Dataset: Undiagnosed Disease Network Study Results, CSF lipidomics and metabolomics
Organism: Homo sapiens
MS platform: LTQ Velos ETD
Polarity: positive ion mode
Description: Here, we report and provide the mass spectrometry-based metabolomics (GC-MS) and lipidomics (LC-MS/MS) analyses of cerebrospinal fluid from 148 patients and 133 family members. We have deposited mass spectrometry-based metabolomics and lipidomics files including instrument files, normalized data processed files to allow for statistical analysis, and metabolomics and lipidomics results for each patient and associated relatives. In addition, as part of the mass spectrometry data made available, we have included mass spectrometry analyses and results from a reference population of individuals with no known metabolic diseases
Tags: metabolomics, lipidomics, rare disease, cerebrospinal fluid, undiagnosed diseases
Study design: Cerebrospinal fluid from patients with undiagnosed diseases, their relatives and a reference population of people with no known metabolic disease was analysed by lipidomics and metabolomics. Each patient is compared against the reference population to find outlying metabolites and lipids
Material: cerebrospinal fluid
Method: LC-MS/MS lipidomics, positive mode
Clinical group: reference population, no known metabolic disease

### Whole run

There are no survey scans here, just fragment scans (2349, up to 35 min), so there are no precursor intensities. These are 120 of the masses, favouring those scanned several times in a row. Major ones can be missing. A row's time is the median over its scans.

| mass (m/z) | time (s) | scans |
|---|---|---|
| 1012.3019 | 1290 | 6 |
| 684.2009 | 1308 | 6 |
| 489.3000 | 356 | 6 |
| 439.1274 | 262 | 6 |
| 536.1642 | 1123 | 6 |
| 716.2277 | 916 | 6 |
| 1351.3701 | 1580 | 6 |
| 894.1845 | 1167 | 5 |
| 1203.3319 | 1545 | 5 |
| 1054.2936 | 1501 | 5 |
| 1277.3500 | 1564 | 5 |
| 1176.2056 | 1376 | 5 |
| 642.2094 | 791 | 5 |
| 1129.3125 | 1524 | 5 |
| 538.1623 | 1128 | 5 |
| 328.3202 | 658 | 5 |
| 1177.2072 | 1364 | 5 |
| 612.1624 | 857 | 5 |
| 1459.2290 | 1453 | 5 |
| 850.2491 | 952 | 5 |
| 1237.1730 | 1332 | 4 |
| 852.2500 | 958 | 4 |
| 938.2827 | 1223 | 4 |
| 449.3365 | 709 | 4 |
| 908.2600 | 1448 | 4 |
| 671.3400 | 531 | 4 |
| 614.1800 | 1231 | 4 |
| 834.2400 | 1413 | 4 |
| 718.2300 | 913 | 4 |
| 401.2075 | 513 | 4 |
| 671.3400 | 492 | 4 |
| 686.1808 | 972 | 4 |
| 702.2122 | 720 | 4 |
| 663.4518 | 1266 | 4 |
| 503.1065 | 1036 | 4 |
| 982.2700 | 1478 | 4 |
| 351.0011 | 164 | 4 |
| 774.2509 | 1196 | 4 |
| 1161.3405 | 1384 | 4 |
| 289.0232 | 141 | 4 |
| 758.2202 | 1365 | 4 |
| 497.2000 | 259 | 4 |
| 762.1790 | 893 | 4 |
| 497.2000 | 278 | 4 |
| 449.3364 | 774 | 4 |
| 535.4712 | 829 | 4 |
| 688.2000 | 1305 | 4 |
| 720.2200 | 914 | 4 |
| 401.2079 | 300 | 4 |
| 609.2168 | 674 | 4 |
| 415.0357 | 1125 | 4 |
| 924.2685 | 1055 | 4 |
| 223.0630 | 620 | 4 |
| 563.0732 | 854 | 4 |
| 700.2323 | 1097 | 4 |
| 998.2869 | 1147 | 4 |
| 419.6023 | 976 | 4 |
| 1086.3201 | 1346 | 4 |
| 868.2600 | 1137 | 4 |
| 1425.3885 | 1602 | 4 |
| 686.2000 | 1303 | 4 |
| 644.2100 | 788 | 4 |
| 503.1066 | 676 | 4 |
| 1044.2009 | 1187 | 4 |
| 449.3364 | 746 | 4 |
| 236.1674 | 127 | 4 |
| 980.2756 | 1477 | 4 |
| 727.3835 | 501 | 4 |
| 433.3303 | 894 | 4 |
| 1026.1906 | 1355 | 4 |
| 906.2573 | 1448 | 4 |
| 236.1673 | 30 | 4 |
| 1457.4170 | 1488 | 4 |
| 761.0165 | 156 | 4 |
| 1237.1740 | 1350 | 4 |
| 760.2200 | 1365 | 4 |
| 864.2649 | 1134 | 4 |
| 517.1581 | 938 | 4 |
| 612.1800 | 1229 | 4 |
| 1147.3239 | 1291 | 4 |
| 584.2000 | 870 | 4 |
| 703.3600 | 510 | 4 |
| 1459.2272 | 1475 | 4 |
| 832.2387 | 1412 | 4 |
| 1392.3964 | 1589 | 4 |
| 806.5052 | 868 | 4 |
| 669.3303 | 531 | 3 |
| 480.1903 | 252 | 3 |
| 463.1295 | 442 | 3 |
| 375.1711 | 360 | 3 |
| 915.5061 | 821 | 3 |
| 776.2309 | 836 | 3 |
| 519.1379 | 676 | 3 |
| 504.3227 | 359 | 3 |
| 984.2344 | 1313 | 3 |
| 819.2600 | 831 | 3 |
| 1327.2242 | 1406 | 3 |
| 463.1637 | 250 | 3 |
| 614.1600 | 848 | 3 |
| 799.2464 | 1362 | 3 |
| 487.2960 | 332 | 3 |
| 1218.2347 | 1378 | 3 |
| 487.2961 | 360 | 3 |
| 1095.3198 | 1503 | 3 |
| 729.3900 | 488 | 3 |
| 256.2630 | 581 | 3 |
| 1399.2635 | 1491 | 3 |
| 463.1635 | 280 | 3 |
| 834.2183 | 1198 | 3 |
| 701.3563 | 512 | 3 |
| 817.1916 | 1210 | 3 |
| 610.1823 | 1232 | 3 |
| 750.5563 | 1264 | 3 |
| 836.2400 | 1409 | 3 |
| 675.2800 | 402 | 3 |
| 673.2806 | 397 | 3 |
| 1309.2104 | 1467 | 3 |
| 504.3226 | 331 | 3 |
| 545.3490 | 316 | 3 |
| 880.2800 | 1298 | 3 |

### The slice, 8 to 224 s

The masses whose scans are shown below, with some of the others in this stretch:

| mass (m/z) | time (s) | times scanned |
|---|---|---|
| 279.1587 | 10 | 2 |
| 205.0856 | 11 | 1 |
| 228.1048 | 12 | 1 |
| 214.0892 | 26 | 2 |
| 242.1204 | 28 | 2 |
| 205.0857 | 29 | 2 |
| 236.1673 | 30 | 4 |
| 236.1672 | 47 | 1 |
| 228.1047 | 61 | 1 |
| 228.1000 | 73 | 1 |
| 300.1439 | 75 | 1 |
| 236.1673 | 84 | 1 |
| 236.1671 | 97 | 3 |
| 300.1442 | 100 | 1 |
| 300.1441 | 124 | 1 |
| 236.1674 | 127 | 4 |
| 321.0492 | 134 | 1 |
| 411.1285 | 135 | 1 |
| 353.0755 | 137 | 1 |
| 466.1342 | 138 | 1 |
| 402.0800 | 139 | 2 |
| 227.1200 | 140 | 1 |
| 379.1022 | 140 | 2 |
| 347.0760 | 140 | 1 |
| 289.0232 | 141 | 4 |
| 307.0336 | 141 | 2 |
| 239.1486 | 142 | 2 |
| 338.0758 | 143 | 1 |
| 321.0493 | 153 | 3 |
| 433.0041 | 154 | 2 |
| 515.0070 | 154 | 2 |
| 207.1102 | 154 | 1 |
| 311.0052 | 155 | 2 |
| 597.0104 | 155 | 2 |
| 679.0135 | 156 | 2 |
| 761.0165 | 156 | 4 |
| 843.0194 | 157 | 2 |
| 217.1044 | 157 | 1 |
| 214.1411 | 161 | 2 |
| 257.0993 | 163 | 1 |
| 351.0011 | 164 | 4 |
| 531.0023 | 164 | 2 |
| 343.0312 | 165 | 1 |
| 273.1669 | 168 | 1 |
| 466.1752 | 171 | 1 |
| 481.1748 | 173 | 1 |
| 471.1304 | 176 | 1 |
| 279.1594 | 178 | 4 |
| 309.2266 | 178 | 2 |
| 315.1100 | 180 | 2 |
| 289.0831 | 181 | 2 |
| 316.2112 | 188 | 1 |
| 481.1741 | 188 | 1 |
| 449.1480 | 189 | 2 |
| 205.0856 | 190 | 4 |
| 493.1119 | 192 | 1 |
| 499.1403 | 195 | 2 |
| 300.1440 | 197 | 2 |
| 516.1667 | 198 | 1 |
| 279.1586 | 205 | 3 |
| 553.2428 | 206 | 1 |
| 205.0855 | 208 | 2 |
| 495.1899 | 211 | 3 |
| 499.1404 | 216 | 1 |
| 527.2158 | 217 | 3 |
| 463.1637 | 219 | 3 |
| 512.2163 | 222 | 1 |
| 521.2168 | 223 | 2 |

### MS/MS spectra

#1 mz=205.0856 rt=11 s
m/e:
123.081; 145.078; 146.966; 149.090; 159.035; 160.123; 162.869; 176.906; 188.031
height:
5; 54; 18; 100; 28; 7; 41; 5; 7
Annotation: Best ion formula, uncertain: C12H13O3+. A better scan would help confirm this. Some main peaks are unassigned, so the spectrum may be mixed.

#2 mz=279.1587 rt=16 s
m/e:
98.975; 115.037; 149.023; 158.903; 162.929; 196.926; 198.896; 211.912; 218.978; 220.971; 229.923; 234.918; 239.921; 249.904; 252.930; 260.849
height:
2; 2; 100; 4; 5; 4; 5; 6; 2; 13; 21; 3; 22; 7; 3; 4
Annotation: Composition C16H23O4+; not identified further. A better scan would help confirm this.
Annotated peaks: 149.023 C8H5O3+ (C8H18O lost)

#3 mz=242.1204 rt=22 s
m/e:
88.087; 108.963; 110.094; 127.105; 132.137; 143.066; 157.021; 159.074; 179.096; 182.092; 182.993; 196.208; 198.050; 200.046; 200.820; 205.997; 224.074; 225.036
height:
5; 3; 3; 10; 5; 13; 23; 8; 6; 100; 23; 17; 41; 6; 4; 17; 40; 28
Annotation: Best ion formula, uncertain: C12H20NO2S+. A better scan would help confirm this. Some main peaks are unassigned, so the spectrum may be mixed.

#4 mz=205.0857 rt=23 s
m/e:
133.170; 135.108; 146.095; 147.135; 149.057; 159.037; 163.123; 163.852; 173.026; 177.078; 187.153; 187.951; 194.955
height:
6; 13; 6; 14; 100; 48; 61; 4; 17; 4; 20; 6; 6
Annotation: Best ion formula, uncertain: C12H13O3+. A better scan would help confirm this. Some main peaks are unassigned, so the spectrum may be mixed.

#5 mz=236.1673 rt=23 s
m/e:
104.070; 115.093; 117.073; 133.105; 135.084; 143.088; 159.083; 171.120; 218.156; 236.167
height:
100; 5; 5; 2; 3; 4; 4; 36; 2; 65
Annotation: Candidate ion formulas, none certain: C11H26NO2S+ 0.74. If right, neutral C11H25NO2S, [M+H]+. Under C11H26NO2S+: assigned product ions: 171.120 C10H19S+, 159.083 C8H15OS+, 143.088 C8H15S+, 117.073 C6H13S+, 104.070 C4H10NO2+.

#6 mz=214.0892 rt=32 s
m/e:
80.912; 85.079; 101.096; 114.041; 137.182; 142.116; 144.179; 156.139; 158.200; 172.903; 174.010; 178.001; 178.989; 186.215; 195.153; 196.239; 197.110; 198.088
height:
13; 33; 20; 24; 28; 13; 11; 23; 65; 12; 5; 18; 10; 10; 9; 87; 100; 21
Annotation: Best ion formula, uncertain: C10H16NO2S+. A better scan would help confirm this. Some main peaks are unassigned, so the spectrum may be mixed.

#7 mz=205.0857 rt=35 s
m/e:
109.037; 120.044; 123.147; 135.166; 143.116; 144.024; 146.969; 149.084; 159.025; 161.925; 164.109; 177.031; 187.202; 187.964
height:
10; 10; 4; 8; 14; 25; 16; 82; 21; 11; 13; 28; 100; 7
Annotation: Best ion formula, uncertain: C12H13O3+. A better scan would help confirm this. Some main peaks are unassigned, so the spectrum may be mixed.

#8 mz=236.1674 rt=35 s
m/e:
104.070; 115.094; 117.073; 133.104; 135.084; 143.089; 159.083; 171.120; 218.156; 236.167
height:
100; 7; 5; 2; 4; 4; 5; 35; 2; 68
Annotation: Candidate ion formulas, none certain: C11H26NO2S+ 0.75. If right, neutral C11H25NO2S, [M+H]+. Under C11H26NO2S+: assigned ions: 171.120 C10H19S+, 159.083 C8H15OS+, 143.089 C8H15S+, 135.084 C6H15OS+, 117.073 C6H13S+, 104.070 C4H10NO2+.

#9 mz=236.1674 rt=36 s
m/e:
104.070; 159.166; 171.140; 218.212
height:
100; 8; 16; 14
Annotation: Fragments with one fitting formula: 104.070 C4H10NO2+. Candidate ion formulas, none certain: C11H26NO2S+ 0.21.

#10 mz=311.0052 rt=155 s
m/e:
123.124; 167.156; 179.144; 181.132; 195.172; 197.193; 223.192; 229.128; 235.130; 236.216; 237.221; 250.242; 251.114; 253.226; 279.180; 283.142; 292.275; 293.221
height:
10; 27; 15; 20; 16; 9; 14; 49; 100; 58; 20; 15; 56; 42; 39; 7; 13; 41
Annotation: Best ion formula, uncertain: C7H14NaO8P2+. Another ion of the same compound would help confirm this. Some main peaks are unassigned, so the spectrum may be mixed.

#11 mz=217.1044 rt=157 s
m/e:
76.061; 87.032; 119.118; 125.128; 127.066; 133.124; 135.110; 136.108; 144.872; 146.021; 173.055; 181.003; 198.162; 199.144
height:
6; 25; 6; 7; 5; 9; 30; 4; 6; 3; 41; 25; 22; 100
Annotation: Fragments with one fitting formula: 173.055 C6H9N2O4+.

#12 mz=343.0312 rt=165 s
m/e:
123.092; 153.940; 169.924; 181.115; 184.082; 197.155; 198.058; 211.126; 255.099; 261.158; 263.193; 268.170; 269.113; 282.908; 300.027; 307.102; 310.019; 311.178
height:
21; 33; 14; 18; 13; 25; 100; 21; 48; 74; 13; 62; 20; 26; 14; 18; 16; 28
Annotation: Mass differences fit HNCO to 300.027. Fragments with one fitting formula: 123.092 C7H11N2+.

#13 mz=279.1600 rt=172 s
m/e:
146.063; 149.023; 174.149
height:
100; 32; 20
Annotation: Composition C16H23O4+; not identified further. A better scan would help confirm this.

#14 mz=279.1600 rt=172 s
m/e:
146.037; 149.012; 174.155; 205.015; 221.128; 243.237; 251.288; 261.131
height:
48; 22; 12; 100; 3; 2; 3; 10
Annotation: Composition C16H23O4+; not identified further. A better scan would help confirm this. Some main peaks are unassigned, so the spectrum may be mixed.

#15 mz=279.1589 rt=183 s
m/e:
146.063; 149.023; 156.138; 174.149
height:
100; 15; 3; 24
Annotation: Composition C16H23O4+; not identified further. A better scan would help confirm this. Some main peaks are unassigned, so the spectrum may be mixed.

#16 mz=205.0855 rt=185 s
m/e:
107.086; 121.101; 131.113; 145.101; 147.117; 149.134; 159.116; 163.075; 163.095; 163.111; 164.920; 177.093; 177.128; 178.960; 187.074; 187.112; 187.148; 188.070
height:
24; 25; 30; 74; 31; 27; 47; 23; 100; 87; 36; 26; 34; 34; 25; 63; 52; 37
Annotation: Best ion formula, uncertain: C12H13O3+. A better scan would help confirm this.

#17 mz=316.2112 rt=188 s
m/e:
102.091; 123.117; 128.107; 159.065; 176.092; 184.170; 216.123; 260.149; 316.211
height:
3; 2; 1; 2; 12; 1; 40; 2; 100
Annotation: [M+H]+ of C16H29NO5; best candidate, uncertain: COC(=O)CCC(=O)OCCN1C(C)(C)CC(O)CC1(C)C.
Annotated peaks: 102.091 C5H12NO+; 123.117 C9H15+ (C7H15NO5 lost); 159.065 C7H11O4+ (C9H19NO lost); 176.092 C7H14NO4+ (C9H16O lost); 216.123 C10H18NO4+ (C6H12O lost); 260.149 C12H22NO5+ (C4H8 lost); 316.211 C16H30NO5+ (precursor)
Structure candidates for C16H29NO5 [M+H]+, most likely first: COC(=O)CCC(=O)OCCN1C(C)(C)CC(O)CC1(C)C, p=64%; C=C(CC(=O)OC)OOCCN1C(C)(C)CC(O)CC1(C)C, p=6%; COC(=O)CCC(=O)OCCN1C(C)(C)CCC(O)C1(C)C, p=3%; other, p=27%

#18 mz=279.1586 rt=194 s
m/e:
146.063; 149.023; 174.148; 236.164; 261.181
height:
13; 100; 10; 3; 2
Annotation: Ion C16H23O4+, likely [M+H]+ of C16H22O4; structure open. Likely class: Benzene and substituted derivatives. A better scan would help confirm this.
Annotated peaks: 149.023 C8H5O3+ (C8H18O lost)

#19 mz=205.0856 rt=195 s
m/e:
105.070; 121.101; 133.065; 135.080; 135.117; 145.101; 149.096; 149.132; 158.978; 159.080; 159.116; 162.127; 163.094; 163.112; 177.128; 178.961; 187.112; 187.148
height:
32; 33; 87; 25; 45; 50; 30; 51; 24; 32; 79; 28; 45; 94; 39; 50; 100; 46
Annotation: Best ion formula, uncertain: C12H13O3+. A better scan would help confirm this.

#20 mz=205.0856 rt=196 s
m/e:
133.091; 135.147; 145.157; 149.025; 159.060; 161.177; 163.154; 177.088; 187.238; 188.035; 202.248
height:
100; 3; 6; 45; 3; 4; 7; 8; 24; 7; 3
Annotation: Best ion formula, uncertain: C12H13O3+. A better scan would help confirm this. Some main peaks are unassigned, so the spectrum may be mixed.

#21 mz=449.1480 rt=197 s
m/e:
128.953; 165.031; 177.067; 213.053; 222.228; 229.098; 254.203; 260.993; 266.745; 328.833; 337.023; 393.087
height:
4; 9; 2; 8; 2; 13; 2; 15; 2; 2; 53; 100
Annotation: Mass differences fit C4H8 to 393.087. Candidate ion formulas, none certain: C21H26N2O7P+ 0.14.

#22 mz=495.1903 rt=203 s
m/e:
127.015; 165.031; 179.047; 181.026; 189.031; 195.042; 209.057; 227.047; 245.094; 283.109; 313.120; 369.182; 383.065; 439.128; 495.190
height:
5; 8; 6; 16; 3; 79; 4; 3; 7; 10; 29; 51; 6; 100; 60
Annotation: Mass differences fit C4H8 to 439.128. Candidate ion formulas, none certain: C21H37O9P2+ 0.20.

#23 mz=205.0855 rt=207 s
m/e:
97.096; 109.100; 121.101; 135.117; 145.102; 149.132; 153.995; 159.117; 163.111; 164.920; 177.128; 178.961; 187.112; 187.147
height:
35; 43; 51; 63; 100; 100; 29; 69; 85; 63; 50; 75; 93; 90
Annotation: Best ion formula, uncertain: C12H13O3+. A better scan would help confirm this.

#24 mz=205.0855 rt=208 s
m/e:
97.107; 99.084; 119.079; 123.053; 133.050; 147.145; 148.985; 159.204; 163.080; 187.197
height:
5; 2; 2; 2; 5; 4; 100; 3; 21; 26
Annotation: Best ion formula, uncertain: C12H13O3+. A better scan would help confirm this. Some main peaks are unassigned, so the spectrum may be mixed.

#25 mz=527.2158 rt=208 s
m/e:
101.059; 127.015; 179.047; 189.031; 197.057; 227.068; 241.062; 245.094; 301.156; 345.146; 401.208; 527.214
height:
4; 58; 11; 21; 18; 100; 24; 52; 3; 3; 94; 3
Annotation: Ion C22H41O10P2+, likely [M+H]+ of C22H40O10P2; structure open.
Annotated peaks: 101.059 C5H9O2+; 127.015 C2H8O4P+; 179.047 C6H12O4P+; 189.031 C7H10O4P+; 197.057 C6H14O5P+; 227.068 C7H16O6P+; 241.062 C11H14O4P+; 245.094 C11H18O4P+; 401.208 C20H34O6P+ (C2H7O4P lost); 527.214 C22H41O10P2+ (precursor)
Structure candidates for C22H40O10P2 [M+H]+, most likely first: COP(=O)(OC)OCC(CO)(CO)COP(=O)(OC)Oc1ccc(C(C)(C)C)cc1C(C)(C)C (in silico), p=14%; other, p=86%

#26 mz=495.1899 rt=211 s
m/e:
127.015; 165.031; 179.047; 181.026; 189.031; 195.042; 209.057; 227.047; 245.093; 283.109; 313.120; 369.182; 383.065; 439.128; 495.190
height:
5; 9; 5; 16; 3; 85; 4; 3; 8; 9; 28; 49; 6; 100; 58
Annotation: Mass differences fit C4H8 to 439.128. Candidate ion formulas, none certain: C21H37O9P2+ 0.19.

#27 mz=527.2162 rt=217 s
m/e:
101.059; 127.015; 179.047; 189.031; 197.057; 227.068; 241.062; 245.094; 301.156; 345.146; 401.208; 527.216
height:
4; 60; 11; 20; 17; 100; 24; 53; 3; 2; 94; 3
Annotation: Ion C22H41O10P2+, likely [M+H]+ of C22H40O10P2; structure open.
Annotated peaks: 127.015 C2H8O4P+; 179.047 C6H12O4P+; 189.031 C7H10O4P+; 197.057 C6H14O5P+; 227.068 C7H16O6P+; 241.062 C11H14O4P+; 245.094 C11H18O4P+; 401.208 C20H34O6P+ (C2H7O4P lost); 527.216 C22H41O10P2+ (precursor)
Structure candidates for C22H40O10P2 [M+H]+, most likely first: COP(=O)(OC)OCC(CO)(CO)COP(=O)(OC)Oc1ccc(C(C)(C)C)cc1C(C)(C)C (in silico), p=14%; other, p=86%

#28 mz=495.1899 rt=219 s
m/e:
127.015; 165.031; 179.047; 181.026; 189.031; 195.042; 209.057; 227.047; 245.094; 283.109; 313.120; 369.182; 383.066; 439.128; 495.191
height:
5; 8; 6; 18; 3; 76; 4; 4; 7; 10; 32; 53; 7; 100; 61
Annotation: Mass differences fit C4H8 to 439.128. Candidate ion formulas, none certain: C21H37O9P2+ 0.20.

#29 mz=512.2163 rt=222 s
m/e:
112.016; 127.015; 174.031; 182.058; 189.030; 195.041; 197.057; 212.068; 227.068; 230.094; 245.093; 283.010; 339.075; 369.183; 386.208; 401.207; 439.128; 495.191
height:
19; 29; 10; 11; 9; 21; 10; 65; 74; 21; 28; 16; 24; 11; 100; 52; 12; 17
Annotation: Mass differences fit NH3 to 495.191. Candidate ion formulas, none certain: C21H40NO9P2+ 0.32; C30H30N3O5+ 0.12; C28H31N3NaO5+ 0.08.

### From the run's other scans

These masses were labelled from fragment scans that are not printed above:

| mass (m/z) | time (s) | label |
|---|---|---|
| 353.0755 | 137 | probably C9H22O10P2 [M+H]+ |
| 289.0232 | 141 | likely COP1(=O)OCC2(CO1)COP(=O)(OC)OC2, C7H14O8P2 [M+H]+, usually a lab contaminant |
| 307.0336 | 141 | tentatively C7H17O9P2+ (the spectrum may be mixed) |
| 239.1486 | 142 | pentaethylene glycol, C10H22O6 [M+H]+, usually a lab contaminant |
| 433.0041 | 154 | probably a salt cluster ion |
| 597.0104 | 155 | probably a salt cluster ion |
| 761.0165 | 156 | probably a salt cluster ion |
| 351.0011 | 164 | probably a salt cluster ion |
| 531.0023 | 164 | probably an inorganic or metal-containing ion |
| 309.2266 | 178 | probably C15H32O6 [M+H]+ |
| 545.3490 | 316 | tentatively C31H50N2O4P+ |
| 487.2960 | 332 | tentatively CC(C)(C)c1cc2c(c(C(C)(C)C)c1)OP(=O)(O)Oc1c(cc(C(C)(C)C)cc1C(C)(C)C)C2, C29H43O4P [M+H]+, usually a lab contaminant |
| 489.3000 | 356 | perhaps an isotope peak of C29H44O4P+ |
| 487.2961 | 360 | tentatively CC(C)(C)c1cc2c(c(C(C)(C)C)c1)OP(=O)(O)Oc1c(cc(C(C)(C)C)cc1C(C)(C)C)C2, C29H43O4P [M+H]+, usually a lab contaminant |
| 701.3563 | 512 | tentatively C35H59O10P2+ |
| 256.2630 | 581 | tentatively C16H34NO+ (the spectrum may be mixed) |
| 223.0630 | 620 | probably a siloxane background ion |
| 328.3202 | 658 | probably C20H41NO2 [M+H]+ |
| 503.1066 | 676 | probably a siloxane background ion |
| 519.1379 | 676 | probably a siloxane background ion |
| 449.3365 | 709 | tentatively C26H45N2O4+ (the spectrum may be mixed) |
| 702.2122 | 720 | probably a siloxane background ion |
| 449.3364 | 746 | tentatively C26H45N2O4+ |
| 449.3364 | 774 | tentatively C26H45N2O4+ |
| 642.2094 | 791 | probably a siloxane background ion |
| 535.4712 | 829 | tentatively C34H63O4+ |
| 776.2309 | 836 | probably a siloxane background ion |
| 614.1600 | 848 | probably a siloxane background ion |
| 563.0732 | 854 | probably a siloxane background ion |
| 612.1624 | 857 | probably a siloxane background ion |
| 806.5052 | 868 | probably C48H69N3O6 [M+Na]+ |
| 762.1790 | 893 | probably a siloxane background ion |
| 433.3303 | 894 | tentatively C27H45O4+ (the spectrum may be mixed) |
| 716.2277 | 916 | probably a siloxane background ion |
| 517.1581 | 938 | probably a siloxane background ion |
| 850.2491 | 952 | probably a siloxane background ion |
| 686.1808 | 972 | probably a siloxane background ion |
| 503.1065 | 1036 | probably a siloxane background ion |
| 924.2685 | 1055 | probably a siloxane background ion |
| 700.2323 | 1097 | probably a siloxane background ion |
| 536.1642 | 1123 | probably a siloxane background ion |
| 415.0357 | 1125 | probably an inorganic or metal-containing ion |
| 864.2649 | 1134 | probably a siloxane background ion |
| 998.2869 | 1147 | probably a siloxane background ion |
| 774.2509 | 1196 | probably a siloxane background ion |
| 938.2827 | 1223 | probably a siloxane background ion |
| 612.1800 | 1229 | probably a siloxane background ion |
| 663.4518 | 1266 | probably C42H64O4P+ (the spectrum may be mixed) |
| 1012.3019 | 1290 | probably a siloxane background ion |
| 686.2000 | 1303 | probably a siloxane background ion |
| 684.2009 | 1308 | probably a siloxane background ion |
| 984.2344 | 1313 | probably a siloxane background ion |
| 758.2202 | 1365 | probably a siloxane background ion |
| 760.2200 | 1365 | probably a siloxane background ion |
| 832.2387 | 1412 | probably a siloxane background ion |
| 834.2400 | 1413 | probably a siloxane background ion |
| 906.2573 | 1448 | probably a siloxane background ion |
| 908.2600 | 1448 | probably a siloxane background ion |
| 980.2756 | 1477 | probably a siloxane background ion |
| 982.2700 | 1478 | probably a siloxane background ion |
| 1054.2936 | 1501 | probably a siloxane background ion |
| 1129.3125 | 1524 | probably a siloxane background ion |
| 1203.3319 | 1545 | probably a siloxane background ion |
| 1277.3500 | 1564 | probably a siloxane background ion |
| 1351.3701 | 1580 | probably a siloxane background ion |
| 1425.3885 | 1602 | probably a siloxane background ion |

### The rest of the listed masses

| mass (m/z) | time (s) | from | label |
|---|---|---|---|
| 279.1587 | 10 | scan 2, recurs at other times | probably C16H23O4+ (perhaps background, or a peak's tail) |
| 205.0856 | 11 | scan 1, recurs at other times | tentatively C12H13O3+ (the spectrum may be mixed) (perhaps background, or a peak's tail) |
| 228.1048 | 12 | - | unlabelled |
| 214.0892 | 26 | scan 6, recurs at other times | tentatively C10H16NO2S+ (the spectrum may be mixed) (perhaps background, or a peak's tail) |
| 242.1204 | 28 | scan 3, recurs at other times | tentatively C12H20NO2S+ (the spectrum may be mixed) (perhaps background, or a peak's tail) |
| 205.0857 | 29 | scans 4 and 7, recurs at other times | tentatively C12H13O3+ (the spectrum may be mixed) (perhaps background, or a peak's tail) |
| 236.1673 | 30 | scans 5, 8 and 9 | unlabelled |
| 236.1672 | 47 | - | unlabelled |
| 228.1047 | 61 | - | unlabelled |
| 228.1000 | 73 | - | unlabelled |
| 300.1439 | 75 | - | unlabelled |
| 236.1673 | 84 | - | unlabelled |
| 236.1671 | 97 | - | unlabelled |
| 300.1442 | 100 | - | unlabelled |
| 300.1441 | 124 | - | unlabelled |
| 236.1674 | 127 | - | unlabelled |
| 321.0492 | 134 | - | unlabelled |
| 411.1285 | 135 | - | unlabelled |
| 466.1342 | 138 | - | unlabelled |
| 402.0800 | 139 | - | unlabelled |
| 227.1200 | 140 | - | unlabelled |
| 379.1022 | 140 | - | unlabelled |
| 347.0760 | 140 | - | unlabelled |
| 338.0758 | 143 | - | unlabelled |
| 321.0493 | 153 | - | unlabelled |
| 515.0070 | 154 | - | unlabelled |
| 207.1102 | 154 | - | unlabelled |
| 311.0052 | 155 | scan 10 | tentatively C7H14NaO8P2+ (the spectrum may be mixed) |
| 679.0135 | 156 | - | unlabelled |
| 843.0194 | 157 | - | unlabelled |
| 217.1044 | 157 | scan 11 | unlabelled |
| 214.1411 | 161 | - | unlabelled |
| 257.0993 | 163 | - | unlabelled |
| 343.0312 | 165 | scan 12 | unlabelled |
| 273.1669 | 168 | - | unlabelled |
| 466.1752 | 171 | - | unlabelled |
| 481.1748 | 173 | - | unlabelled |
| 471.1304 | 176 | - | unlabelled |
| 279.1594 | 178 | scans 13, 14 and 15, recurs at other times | probably C16H23O4+ (perhaps background, or a peak's tail) |
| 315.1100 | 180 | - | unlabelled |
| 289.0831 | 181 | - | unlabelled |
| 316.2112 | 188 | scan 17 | tentatively COC(=O)CCC(=O)OCCN1C(C)(C)CC(O)CC1(C)C, C16H29NO5 [M+H]+, usually a lab contaminant |
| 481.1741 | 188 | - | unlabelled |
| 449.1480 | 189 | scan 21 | unlabelled |
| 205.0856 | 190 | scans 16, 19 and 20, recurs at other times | tentatively C12H13O3+ (perhaps background, or a peak's tail) |
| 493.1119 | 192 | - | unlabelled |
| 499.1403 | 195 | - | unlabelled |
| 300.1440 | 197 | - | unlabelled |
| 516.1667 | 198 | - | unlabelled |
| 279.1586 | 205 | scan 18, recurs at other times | probably C16H22O4 [M+H]+ (perhaps background, or a peak's tail) |
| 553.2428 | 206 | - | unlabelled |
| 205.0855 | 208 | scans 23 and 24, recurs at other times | tentatively C12H13O3+ (perhaps background, or a peak's tail) |
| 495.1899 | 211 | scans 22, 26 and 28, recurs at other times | unlabelled (perhaps background, or a peak's tail) |
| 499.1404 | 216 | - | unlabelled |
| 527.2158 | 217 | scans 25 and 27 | probably C22H40O10P2 [M+H]+ |
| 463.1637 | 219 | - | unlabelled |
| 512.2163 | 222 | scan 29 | unlabelled |
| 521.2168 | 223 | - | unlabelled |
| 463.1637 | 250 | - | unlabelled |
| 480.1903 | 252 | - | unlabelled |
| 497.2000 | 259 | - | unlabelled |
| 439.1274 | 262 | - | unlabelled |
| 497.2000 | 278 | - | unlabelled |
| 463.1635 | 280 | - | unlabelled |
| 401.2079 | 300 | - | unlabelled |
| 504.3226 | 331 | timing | probably [M+NH4]+ of the molecule that gives 487.2960 (C29H43O4P), usually a lab contaminant |
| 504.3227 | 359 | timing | probably [M+NH4]+ of the molecule that gives 487.2961 (C29H43O4P), usually a lab contaminant |
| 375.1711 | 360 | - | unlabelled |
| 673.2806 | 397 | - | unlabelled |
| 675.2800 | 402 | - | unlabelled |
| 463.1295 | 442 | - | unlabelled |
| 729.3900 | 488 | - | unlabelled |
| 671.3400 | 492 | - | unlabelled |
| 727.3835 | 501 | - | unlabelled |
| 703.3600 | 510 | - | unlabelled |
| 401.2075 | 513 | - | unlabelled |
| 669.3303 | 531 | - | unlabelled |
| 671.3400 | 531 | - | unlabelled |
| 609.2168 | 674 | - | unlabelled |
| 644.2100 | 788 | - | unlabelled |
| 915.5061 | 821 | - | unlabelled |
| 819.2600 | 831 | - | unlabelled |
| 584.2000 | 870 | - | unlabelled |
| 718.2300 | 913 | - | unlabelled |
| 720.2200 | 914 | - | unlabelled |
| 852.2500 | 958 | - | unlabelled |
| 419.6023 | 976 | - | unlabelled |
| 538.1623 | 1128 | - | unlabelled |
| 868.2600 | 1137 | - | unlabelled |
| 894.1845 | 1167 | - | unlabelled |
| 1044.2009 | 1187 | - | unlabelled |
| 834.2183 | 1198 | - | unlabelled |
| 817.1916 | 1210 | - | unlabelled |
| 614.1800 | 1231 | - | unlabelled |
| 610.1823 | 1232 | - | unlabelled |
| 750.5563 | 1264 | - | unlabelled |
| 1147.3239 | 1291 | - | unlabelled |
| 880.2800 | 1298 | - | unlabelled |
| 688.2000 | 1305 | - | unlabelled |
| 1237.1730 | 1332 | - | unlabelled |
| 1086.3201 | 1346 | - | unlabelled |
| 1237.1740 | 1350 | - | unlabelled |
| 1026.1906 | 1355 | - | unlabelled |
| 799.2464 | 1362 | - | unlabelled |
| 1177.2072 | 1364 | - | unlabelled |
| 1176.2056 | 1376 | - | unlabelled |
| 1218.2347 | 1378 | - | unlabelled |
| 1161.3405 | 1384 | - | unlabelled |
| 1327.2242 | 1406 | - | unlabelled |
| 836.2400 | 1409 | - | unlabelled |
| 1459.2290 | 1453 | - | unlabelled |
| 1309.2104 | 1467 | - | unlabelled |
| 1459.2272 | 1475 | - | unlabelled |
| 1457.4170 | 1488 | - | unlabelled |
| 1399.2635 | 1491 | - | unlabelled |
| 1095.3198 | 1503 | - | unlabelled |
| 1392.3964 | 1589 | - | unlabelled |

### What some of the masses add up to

- At 332 s, 2 masses probably come from one molecule, tentatively CC(C)(C)c1cc2c(c(C(C)(C)C)c1)OP(=O)(O)Oc1c(cc(C(C)(C)C)cc1C(C)(C)C)C2 (C29H43O4P), usually a lab contaminant: 487.2960 [M+H]+ and 504.3226 [M+NH4]+.
- At 360 s, 2 masses probably come from one molecule, tentatively CC(C)(C)c1cc2c(c(C(C)(C)C)c1)OP(=O)(O)Oc1c(cc(C(C)(C)C)cc1C(C)(C)C)C2 (C29H43O4P), usually a lab contaminant: 487.2961 [M+H]+ and 504.3227 [M+NH4]+.